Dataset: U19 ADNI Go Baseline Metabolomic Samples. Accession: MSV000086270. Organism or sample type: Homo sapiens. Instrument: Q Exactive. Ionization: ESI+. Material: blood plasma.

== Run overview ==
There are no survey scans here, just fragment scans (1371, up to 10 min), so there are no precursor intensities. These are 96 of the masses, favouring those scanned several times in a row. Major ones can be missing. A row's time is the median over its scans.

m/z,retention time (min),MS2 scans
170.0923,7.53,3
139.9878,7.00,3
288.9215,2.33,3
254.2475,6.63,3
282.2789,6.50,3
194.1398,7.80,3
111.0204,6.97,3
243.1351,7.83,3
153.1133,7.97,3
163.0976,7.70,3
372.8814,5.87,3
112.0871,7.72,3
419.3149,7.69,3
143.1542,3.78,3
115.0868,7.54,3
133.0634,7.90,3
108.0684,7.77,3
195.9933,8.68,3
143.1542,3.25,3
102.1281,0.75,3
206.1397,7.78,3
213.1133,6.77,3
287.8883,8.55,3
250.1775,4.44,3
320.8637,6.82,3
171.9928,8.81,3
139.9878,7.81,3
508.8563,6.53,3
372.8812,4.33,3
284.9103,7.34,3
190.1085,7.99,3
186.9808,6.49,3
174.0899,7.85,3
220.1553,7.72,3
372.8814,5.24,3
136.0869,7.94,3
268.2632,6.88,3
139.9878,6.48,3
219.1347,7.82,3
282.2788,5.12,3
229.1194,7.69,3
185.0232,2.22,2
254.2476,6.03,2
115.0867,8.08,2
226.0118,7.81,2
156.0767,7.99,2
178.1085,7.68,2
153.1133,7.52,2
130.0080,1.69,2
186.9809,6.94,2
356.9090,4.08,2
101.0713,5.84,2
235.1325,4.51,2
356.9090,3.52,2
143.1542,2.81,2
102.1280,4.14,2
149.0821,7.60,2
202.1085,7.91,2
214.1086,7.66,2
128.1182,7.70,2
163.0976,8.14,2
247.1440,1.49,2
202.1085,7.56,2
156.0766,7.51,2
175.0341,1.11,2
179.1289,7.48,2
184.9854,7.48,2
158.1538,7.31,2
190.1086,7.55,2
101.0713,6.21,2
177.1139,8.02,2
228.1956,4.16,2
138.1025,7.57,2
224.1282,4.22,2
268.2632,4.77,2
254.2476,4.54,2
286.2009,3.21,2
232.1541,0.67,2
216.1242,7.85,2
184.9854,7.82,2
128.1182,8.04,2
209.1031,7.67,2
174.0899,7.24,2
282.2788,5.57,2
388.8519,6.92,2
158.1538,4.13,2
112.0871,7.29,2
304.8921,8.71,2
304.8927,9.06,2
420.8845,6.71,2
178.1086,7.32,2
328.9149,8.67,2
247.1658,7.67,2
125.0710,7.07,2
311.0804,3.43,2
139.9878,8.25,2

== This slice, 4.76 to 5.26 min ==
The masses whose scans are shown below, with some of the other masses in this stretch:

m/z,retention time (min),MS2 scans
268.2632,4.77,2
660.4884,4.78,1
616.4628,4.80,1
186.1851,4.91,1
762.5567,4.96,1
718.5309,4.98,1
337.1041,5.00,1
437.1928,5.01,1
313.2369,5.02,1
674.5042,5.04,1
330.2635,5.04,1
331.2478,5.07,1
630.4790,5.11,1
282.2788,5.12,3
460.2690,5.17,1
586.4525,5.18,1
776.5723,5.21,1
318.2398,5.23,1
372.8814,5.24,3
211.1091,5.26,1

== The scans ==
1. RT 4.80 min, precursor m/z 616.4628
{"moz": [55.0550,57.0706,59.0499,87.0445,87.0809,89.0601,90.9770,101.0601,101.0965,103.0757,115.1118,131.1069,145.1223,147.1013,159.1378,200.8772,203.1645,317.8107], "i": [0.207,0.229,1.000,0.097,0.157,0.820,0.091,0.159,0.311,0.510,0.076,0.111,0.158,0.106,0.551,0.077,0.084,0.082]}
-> Tentatively CCCCCCCCCCOCCOCCOCCOCCOCCOCCOCCOCCOCCOCCO or a related isomer (C30H62O11, [M+NH4]+). Likely class: Organooxygen compounds.
Fragment ions:
  55.0550: C4H7+
  57.0706: C4H9+
  59.0499: C3H7O+
  87.0445: C4H7O2+
  87.0809: C5H11O+
  89.0601: C4H9O2+
  101.0601: C5H9O2+
  101.0965: C6H13O+
  103.0757: C5H11O2+
  115.1118: C7H15O+
  131.1069: C7H15O2+
  145.1223: C8H17O2+
  147.1013: C7H15O3+
  159.1378: C9H19O2+
  203.1645: C11H23O3+

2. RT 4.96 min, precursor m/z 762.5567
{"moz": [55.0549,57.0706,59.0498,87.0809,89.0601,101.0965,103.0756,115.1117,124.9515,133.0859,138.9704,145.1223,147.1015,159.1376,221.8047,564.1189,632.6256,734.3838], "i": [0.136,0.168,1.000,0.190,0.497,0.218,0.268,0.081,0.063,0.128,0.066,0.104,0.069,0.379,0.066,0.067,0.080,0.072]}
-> Best ion formula, uncertain: C37H80NO14+. Likely class: Organooxygen compounds.
Fragment ions:
  55.0549: C4H7+
  57.0706: C4H9+
  59.0498: C3H7O+
  87.0809: C5H11O+
  89.0601: C4H9O2+
  101.0965: C6H13O+
  103.0756: C5H11O2+
  115.1117: C7H15O+
  133.0859: C6H13O3+
  145.1223: C8H17O2+
  147.1015: C7H15O3+
  159.1376: C9H19O2+

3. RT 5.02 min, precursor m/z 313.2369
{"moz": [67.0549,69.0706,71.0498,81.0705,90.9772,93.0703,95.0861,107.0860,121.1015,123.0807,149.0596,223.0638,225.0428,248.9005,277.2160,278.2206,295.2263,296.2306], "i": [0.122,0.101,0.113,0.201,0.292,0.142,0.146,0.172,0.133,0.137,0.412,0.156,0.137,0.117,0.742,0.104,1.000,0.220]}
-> A weak lead: FA 18:2;O2, C18H32O4, [M+H]+.
Fragment ions:
  67.0549: C5H7+
  69.0706: C5H9+
  71.0498: C4H7O+
  81.0705: C6H9+
  93.0703: C7H9+
  95.0861: C7H11+
  107.0860: C8H11+
  121.1015: C9H13+
  123.0807: C8H11O+
  149.0596: C9H9O2+
  277.2160: C18H29O2+
  295.2263: C18H31O3+

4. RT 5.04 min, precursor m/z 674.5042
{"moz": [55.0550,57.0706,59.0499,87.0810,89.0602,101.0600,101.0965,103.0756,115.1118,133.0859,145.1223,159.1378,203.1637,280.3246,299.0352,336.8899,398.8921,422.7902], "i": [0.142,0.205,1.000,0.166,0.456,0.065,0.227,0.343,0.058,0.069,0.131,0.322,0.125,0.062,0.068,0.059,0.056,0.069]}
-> C33H72NO12+; most likely C33H68O12 as [M+NH4]+. No structure assigned. Likely class: Organooxygen compounds.
Fragment ions:
  55.0550: C4H7+
  57.0706: C4H9+
  59.0499: C3H7O+
  87.0810: C5H11O+
  89.0602: C4H9O2+
  101.0600: C5H9O2+
  101.0965: C6H13O+
  103.0756: C5H11O2+
  115.1118: C7H15O+
  133.0859: C6H13O3+
  145.1223: C8H17O2+
  159.1378: C9H19O2+
  203.1637: C11H23O3+

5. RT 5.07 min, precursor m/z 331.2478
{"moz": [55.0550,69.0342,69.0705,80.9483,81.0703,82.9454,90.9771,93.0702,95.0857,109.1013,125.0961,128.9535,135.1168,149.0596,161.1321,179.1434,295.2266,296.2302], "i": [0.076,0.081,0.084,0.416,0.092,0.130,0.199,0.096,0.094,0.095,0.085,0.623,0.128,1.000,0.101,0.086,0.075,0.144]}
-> C18H35O5+; most likely C18H34O5 as [M+H]+. No structure assigned. Some main peaks are unassigned, so the spectrum may be mixed.

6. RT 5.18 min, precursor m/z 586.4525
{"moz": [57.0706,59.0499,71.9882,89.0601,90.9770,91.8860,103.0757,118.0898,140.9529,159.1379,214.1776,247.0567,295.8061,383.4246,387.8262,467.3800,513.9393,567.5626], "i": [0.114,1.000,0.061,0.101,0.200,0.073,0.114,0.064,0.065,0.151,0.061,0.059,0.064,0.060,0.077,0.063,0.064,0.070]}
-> C29H64NO10+; most likely C29H60O10 as [M+NH4]+. No structure assigned. Likely class: Organooxygen compounds. A better scan would help confirm this.
Fragment ions:
  57.0706: C4H9+
  59.0499: C3H7O+
  89.0601: C4H9O2+
  103.0757: C5H11O2+
  159.1379: C9H19O2+
  383.4246: C26H55O+

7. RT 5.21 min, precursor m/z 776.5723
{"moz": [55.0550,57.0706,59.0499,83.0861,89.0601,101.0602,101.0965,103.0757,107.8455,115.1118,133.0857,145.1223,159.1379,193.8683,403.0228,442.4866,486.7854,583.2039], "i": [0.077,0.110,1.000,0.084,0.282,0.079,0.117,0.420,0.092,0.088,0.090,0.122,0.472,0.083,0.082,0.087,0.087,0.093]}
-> C38H82NO14+; most likely C38H78O14 as [M+NH4]+. No structure assigned.
Fragment ions:
  55.0550: C4H7+
  57.0706: C4H9+
  59.0499: C3H7O+
  83.0861: C6H11+
  89.0601: C4H9O2+
  101.0602: C5H9O2+
  101.0965: C6H13O+
  103.0757: C5H11O2+
  115.1118: C7H15O+
  133.0857: C6H13O3+
  145.1223: C8H17O2+
  159.1379: C9H19O2+

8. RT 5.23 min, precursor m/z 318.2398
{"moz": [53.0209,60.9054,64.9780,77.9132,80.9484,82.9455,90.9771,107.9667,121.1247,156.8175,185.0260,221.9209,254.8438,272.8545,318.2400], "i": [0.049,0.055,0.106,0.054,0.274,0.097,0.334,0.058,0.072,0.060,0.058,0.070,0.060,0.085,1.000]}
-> The ion is C18H33NNaO2+. Another ion of the same compound would help confirm this.

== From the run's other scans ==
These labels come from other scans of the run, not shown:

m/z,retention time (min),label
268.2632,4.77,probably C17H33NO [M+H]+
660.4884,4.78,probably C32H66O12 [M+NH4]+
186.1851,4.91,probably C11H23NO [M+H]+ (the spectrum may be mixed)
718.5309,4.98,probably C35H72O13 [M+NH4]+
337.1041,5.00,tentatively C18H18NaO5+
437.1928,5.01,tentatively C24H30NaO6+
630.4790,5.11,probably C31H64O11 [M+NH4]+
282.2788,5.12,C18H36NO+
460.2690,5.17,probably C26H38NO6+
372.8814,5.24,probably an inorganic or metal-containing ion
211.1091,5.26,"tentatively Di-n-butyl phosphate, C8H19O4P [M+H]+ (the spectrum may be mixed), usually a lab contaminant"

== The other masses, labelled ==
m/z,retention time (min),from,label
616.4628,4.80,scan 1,"tentatively CCCCCCCCCCOCCOCCOCCOCCOCCOCCOCCOCCOCCOCCO or an isomer, C30H62O11 [M+NH4]+, usually a lab contaminant"
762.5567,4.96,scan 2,tentatively C37H80NO14+
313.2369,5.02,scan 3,"tentatively FA 18:2;O2, C18H32O4 [M+H]+"
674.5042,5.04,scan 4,probably C33H68O12 [M+NH4]+
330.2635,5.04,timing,probably [M+NH4]+ of the molecule that gives 313.2369 (tentatively FA 18:2;O2)
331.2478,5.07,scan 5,probably C18H34O5 [M+H]+ (the spectrum may be mixed)
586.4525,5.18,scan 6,probably C29H60O10 [M+NH4]+
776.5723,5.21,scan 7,probably C38H78O14 [M+NH4]+
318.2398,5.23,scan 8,probably C18H33NNaO2+

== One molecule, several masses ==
- At 5.02 min, 2 masses probably come from one molecule, tentatively FA 18:2;O2 (C18H32O4): 313.2369 [M+H]+ and 330.2635 [M+NH4]+.